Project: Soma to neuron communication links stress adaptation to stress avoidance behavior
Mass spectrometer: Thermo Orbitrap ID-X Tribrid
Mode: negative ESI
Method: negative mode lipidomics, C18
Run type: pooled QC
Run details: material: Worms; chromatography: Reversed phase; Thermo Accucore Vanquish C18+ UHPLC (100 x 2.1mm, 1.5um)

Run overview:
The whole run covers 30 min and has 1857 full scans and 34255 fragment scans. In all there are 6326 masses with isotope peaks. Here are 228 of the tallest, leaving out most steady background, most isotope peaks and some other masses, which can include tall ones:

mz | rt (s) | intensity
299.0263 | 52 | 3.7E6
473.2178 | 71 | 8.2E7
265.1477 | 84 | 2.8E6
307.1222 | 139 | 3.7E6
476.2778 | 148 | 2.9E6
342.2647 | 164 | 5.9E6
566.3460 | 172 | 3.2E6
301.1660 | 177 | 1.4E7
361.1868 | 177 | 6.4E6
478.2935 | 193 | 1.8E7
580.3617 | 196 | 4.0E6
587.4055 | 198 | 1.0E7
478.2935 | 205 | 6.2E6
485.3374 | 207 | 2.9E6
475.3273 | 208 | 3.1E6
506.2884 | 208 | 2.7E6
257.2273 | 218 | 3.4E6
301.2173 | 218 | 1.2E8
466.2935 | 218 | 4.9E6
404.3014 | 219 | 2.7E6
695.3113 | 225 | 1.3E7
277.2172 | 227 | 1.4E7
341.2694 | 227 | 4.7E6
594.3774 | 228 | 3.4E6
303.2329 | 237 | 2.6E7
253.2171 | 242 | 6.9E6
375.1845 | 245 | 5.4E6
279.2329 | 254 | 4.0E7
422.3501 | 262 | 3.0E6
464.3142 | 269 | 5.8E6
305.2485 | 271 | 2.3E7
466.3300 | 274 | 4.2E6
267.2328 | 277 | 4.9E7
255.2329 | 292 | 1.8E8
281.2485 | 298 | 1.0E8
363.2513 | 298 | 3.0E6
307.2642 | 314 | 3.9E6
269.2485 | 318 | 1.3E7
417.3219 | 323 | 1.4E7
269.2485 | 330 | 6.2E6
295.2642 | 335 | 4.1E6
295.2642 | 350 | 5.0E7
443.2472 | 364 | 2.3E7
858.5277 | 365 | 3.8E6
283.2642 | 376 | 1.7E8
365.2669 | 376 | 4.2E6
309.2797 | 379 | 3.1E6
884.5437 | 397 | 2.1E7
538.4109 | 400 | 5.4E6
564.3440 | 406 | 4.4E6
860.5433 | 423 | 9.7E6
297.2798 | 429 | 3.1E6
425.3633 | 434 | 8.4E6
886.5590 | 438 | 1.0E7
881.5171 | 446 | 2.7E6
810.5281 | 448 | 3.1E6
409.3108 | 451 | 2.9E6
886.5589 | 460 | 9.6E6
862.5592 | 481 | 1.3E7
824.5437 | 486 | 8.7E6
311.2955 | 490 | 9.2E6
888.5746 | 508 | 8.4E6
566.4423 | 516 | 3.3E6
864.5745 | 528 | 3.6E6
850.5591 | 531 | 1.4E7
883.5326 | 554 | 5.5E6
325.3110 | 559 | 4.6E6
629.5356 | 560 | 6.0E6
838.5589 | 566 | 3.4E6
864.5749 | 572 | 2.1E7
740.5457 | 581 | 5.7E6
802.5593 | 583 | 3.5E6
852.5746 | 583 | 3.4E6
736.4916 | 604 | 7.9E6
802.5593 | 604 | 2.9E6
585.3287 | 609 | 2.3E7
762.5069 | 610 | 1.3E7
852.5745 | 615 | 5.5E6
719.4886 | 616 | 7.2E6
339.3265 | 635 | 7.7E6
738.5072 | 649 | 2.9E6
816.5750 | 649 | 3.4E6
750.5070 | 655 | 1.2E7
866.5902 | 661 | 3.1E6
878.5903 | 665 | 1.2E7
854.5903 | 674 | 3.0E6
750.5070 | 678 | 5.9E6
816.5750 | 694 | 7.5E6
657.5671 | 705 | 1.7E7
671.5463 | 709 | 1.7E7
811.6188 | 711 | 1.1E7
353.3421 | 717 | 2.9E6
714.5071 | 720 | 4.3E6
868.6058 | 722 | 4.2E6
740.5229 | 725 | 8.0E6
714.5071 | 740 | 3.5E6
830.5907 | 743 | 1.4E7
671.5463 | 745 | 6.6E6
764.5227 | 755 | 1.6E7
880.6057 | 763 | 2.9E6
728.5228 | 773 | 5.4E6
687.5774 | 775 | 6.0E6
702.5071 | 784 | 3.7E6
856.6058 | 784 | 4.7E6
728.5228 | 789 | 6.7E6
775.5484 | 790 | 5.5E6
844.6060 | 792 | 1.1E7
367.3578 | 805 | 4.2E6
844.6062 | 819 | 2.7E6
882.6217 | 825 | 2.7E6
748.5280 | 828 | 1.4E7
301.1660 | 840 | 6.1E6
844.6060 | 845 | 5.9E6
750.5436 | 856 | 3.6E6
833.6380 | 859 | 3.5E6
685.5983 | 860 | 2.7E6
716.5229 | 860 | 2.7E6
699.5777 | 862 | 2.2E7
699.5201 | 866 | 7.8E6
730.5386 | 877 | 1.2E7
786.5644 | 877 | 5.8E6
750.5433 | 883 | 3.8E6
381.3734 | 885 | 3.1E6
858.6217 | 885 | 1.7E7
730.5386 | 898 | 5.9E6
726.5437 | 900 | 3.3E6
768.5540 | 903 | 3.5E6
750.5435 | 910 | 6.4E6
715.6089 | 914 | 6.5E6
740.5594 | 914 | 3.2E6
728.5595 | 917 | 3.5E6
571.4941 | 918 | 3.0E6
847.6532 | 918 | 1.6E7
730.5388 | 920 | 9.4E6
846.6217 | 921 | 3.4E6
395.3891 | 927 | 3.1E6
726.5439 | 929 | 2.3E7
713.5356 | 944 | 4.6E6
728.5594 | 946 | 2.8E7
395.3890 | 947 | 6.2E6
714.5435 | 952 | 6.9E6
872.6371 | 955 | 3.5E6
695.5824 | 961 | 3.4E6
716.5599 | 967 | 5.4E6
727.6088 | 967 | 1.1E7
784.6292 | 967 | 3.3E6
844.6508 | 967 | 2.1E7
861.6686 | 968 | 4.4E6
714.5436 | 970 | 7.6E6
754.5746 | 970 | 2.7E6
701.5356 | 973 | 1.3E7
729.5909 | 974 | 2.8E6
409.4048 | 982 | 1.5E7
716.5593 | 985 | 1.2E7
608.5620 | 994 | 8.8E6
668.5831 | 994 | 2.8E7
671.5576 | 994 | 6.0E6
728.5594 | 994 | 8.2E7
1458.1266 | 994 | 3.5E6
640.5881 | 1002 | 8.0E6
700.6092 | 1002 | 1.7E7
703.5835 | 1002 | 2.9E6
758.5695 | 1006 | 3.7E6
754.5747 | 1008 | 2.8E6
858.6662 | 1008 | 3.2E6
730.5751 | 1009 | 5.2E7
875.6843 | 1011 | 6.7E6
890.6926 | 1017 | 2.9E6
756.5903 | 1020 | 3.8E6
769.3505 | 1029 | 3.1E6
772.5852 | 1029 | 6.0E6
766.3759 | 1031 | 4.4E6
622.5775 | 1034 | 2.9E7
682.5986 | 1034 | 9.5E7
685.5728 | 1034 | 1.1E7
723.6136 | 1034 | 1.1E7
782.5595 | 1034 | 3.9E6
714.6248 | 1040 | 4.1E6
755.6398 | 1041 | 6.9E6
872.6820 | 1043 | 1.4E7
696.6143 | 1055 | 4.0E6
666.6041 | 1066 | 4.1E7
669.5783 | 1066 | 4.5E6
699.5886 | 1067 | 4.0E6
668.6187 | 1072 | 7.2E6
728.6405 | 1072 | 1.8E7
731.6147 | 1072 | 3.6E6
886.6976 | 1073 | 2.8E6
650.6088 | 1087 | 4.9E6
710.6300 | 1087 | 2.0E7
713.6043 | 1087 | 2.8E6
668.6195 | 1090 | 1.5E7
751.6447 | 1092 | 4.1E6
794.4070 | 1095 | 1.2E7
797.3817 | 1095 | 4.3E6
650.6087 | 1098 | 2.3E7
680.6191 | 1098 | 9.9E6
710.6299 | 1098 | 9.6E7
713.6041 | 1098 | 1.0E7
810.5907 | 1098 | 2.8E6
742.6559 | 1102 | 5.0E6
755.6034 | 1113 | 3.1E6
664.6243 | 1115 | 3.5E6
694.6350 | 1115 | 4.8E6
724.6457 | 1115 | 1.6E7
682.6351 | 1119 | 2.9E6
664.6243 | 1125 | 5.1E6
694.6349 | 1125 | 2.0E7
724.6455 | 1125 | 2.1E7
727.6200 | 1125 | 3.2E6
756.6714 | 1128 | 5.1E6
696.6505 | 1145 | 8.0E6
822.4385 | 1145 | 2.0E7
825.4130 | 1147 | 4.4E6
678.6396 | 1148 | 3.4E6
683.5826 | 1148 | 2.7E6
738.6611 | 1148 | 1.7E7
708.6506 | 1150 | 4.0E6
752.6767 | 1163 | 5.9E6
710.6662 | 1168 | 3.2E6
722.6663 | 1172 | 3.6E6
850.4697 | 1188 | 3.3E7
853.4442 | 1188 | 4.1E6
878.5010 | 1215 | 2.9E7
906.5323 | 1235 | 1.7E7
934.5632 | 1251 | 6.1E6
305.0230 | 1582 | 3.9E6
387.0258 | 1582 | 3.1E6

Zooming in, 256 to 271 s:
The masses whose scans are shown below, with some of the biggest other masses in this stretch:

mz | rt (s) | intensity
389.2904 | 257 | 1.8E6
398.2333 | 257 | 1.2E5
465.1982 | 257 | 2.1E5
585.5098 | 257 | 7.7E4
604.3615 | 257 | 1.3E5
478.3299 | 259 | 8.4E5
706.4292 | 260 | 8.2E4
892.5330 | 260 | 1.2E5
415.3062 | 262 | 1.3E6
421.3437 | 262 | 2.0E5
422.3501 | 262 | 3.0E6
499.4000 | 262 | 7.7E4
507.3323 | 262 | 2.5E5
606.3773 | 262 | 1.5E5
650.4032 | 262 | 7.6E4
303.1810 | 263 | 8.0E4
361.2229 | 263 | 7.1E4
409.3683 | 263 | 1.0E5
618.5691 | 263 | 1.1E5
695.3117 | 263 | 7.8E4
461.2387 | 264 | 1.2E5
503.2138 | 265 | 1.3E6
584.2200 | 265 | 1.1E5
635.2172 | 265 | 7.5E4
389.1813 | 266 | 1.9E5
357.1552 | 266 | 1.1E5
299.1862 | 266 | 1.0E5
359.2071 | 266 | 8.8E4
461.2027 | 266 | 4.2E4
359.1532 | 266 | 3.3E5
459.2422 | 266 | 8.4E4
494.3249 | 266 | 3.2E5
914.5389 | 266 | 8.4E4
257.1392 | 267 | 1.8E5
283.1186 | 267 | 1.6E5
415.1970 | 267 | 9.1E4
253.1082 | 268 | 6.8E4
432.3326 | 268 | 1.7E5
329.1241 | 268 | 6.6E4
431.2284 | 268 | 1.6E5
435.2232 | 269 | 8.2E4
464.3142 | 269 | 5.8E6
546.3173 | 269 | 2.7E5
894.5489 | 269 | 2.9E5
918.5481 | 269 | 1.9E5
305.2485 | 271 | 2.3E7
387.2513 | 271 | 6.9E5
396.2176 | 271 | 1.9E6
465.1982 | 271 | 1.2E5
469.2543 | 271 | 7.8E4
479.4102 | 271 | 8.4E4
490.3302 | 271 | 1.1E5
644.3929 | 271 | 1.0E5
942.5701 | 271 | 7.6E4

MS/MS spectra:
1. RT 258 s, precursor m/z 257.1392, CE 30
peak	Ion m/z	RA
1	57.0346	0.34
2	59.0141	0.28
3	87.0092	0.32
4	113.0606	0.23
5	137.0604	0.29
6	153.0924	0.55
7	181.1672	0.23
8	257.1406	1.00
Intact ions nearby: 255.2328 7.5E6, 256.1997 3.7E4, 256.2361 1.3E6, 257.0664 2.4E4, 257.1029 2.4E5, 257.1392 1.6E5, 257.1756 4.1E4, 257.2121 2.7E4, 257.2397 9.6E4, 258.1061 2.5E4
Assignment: Composition C13H21O5-; not identified further.
Peak formulas, by exact mass:
- 57.0346: C3H5O-
- 59.0141: C2H3O2-
- 87.0092: C3H3O3-
- 113.0606: C6H9O2-
- 137.0604: C8H9O2-
- 153.0924: C9H13O2-
- 257.1406: precursor

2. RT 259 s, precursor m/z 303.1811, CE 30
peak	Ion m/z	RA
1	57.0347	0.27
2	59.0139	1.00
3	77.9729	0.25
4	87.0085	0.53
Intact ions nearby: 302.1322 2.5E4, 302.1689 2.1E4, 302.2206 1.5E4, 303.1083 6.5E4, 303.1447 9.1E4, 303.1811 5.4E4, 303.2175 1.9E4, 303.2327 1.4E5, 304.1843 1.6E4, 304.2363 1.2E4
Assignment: Composition C15H27O6-; not identified further.
Peak formulas, by exact mass:
- 57.0347: C3H5O-
- 59.0139: C2H3O2-
- 87.0085: C3H3O3-

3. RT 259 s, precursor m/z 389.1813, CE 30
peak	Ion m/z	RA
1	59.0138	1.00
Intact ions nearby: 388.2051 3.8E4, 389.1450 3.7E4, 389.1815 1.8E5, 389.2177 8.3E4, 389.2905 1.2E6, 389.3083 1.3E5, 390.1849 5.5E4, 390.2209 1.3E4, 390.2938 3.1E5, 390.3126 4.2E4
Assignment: Composition C18H29O9-; not identified further.
Peak formulas, by exact mass:
- 59.0138: C2H3O2-

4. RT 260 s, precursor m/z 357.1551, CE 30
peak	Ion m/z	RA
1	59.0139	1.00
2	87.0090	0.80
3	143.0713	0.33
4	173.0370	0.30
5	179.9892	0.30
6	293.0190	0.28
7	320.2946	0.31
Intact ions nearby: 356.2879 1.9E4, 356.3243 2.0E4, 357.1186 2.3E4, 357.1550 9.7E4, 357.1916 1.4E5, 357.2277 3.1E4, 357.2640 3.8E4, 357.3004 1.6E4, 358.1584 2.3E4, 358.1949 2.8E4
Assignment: Composition C17H25O8-; not identified further.
Peak formulas, by exact mass:
- 59.0139: C2H3O2-
- 87.0090: C3H3O3-
- 143.0713: C7H11O3-

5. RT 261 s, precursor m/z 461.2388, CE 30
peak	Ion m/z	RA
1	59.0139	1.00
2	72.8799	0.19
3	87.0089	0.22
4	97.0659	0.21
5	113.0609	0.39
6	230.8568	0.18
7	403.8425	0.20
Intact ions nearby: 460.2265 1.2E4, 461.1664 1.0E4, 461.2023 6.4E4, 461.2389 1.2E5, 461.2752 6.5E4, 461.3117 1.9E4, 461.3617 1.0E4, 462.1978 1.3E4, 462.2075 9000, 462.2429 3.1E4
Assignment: Best ion formula, uncertain: C22H37O10-. The spectrum may be mixed.
Peak formulas, by exact mass:
- 59.0139: C2H3O2-
- 87.0089: C3H3O3-
- 97.0659: C6H9O-
- 113.0609: C6H9O2-

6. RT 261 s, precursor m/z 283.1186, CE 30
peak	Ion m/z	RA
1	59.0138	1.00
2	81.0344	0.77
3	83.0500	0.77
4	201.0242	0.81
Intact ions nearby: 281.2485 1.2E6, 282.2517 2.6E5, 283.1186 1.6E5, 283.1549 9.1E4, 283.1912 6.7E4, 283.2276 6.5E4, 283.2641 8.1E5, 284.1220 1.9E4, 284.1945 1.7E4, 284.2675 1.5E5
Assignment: Best ion formula, uncertain: C14H19O6-. This scan alone may not settle the call. The spectrum may be mixed.
Peak formulas, by exact mass:
- 59.0138: C2H3O2-
- 81.0344: C5H5O-
- 83.0500: C5H7O-

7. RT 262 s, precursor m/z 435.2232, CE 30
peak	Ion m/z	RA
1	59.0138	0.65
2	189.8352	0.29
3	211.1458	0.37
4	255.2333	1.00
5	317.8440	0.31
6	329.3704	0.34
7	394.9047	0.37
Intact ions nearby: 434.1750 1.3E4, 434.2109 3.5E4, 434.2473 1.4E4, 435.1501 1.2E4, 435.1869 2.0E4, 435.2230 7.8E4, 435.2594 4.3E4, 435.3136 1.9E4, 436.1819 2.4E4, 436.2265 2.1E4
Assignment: Best ion formula, uncertain: C20H35O10-. Another ion of the same compound would help confirm this. Much of the strong signal is not assigned to this ion. The spectrum may be mixed.

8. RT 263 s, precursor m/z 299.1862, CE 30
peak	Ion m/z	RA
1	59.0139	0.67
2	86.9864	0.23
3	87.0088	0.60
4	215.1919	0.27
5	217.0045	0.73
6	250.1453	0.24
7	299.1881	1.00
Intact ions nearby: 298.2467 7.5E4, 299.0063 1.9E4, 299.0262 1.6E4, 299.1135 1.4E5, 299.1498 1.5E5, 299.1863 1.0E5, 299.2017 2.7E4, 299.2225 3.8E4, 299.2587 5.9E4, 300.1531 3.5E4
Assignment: Best ion formula, uncertain: C16H27O5-. This scan alone may not settle the call. The spectrum may be mixed.

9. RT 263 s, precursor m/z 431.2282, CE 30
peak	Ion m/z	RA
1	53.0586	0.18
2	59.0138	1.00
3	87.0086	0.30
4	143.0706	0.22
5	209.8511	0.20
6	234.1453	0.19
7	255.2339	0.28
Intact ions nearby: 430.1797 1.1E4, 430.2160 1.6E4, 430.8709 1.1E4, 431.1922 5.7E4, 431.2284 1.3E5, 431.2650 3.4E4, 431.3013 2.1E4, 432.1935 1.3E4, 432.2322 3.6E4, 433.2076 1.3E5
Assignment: Best ion formula, uncertain: C21H35O9-.
Peak formulas, by exact mass:
- 59.0138: C2H3O2-
- 87.0086: C3H3O3-
- 143.0706: C7H11O3-

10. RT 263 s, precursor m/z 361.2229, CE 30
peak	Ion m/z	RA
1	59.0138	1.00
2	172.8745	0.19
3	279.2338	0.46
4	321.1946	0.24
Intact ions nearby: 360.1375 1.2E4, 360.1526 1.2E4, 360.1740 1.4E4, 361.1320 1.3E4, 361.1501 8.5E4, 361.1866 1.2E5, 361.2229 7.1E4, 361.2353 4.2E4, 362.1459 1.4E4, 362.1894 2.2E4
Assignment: Best ion formula, uncertain: C18H33O7-. The spectrum may be mixed.
Peak formulas, by exact mass:
- 59.0138: C2H3O2-

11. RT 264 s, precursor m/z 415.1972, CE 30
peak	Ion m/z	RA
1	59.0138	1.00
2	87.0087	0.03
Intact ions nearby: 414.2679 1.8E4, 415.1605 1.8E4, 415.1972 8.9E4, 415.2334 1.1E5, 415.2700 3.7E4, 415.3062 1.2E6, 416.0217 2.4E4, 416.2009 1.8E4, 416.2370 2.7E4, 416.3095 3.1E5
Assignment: Composition C20H31O9-; not identified further. This scan alone may not settle the call. The spectrum may be mixed.
Peak formulas, by exact mass:
- 59.0138: C2H3O2-

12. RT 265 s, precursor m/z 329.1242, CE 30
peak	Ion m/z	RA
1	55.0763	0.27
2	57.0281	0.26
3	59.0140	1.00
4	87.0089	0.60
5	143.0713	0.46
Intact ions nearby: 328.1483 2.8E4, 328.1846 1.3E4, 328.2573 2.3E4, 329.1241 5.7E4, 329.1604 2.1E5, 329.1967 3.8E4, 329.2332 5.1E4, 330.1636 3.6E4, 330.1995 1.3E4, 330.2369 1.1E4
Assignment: Best ion formula, uncertain: C15H21O8-. This scan alone may not settle the call. The spectrum may be mixed.
Peak formulas, by exact mass:
- 59.0140: C2H3O2-
- 87.0089: C3H3O3-
- 143.0713: C7H11O3-

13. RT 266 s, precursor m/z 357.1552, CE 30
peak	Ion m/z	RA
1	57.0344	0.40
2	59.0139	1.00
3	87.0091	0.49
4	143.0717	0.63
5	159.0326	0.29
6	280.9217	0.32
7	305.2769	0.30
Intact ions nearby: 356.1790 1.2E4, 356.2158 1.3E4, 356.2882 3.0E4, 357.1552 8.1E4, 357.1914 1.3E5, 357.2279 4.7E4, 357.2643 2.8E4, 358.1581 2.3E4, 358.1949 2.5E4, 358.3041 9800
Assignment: Composition C17H25O8-; not identified further. This scan alone may not settle the call. The spectrum may be mixed.
Peak formulas, by exact mass:
- 57.0344: C3H5O-
- 59.0139: C2H3O2-
- 87.0091: C3H3O3-
- 143.0717: C7H11O3-

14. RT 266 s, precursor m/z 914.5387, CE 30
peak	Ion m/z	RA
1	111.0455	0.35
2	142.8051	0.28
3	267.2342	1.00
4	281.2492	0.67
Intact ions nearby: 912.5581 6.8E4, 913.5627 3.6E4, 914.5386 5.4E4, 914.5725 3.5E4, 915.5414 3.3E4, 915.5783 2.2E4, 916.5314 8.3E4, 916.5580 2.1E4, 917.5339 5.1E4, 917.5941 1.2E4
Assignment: Best ion formula, uncertain: C47H81NO14P-. Another ion of the same compound would help confirm this.

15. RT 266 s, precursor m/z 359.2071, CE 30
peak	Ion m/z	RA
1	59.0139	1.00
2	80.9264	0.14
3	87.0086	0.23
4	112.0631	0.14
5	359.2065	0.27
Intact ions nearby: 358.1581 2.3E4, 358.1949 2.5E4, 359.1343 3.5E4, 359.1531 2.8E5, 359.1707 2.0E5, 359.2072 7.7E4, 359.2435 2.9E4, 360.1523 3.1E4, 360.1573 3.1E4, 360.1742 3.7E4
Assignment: Best ion formula, uncertain: C18H31O7-. The spectrum may be mixed.
Peak formulas, by exact mass:
- 59.0139: C2H3O2-
- 87.0086: C3H3O3-
- 359.2065: precursor

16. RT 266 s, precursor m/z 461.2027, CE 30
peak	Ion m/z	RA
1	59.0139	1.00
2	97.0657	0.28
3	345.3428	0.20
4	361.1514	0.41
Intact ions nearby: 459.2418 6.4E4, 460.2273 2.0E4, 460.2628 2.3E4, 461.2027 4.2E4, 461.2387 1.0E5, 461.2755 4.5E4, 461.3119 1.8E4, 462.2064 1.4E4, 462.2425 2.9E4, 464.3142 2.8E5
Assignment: Composition C21H33O11-; not identified further. This scan alone may not settle the call. The spectrum may be mixed.
Peak formulas, by exact mass:
- 59.0139: C2H3O2-
- 97.0657: C6H9O-
- 361.1514: C16H25O9-

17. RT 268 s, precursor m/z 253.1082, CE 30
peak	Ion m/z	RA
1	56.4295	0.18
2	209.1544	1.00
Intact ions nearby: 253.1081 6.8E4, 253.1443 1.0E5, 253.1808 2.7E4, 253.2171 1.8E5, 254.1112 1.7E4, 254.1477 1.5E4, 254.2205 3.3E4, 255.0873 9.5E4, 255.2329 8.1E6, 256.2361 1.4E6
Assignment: Best ion formula, uncertain: C13H17O5-. Another ion of the same compound would help confirm this. The spectrum may be mixed.

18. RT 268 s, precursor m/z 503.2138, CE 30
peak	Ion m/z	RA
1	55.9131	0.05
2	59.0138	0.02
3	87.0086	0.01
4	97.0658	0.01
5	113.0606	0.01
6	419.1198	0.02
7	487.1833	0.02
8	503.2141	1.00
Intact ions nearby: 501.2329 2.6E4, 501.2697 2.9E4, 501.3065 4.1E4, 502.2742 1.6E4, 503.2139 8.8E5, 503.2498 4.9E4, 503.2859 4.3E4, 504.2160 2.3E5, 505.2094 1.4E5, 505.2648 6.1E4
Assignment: Unassigned.

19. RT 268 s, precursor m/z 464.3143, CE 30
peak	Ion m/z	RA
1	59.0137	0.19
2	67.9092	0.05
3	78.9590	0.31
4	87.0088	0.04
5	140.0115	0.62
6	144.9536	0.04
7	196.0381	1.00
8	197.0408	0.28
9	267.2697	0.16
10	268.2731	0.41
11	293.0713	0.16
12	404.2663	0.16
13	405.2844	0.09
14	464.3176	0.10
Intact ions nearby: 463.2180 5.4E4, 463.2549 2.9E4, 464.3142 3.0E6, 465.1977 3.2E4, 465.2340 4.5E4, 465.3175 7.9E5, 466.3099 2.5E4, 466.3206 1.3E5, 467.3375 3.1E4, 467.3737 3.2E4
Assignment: Ion C23H47NO6P-, likely [M-H]- of C23H48NO6P; structure open.
Peak formulas, by exact mass:
- 59.0137: C2H3O2-
- 78.9590: O3P-
- 87.0088: C3H3O3-
- 140.0115: C2H7NO4P-
- 196.0381: C5H11NO5P-
- 267.2697: C18H35O-
- 464.3176: precursor

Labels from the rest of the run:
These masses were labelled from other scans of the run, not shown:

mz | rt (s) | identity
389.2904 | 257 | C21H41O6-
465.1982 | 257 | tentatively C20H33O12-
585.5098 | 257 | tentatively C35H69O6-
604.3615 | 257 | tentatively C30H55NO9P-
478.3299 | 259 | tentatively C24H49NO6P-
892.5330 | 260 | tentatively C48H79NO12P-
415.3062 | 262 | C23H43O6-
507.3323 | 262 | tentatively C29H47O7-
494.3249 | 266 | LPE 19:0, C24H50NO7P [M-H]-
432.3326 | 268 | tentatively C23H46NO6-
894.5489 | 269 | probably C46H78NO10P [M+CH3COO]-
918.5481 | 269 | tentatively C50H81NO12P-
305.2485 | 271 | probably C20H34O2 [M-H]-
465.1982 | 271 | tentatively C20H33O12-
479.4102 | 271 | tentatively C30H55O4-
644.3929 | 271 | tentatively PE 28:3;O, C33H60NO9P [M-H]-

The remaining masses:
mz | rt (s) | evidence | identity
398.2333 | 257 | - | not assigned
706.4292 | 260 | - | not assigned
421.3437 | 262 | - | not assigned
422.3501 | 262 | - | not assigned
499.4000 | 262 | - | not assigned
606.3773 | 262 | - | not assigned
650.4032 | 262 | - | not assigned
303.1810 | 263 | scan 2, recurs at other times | C15H27O6- (perhaps background, or a peak's tail)
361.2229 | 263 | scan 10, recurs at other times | tentatively C18H33O7- (the spectrum may be mixed) (perhaps background, or a peak's tail)
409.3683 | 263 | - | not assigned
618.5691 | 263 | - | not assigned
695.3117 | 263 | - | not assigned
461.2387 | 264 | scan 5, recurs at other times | tentatively C22H37O10- (the spectrum may be mixed) (perhaps background, or a peak's tail)
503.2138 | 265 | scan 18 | not assigned
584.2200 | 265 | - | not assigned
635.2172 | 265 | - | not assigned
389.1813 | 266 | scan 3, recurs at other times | C18H29O9- (perhaps background, or a peak's tail)
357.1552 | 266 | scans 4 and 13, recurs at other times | C17H25O8- (perhaps background, or a peak's tail)
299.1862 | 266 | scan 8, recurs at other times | tentatively C16H27O5- (the spectrum may be mixed) (perhaps background, or a peak's tail)
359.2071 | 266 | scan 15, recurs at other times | tentatively C18H31O7- (the spectrum may be mixed) (perhaps background, or a peak's tail)
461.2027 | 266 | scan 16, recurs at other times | probably C21H33O11- (the spectrum may be mixed) (perhaps background, or a peak's tail)
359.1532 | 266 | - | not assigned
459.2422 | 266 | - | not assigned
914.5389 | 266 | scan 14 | tentatively C47H81NO14P-
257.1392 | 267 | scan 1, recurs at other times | C13H21O5- (perhaps background, or a peak's tail)
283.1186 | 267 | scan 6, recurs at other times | tentatively C14H19O6- (the spectrum may be mixed) (perhaps background, or a peak's tail)
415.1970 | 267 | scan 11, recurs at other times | probably C20H31O9- (the spectrum may be mixed) (perhaps background, or a peak's tail)
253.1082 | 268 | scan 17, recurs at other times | tentatively C13H17O5- (the spectrum may be mixed) (perhaps background, or a peak's tail)
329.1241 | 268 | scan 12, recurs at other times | tentatively C15H21O8- (the spectrum may be mixed) (perhaps background, or a peak's tail)
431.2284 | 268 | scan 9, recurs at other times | tentatively C21H35O9- (perhaps background, or a peak's tail)
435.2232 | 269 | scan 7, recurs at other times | tentatively C20H35O10- (the spectrum may be mixed) (perhaps background, or a peak's tail)
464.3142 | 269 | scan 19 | probably C23H48NO6P [M-H]-
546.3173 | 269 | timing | probably [M-H+CH3COONa]- of the molecule that gives 464.3142 (C23H48NO6P)
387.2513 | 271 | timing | probably [M-H+CH3COONa]- of the molecule that gives 305.2485 (C20H34O2)
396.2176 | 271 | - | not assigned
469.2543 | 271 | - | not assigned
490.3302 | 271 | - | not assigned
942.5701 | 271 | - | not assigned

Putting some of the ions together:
- At 269 s, 2 masses probably come from one molecule, C23H48NO6P: 464.3142 [M-H]- and 546.3173 [M-H+CH3COONa]-.
- At 271 s, 2 masses probably come from one molecule, C20H34O2: 305.2485 [M-H]- and 387.2513 [M-H+CH3COONa]-.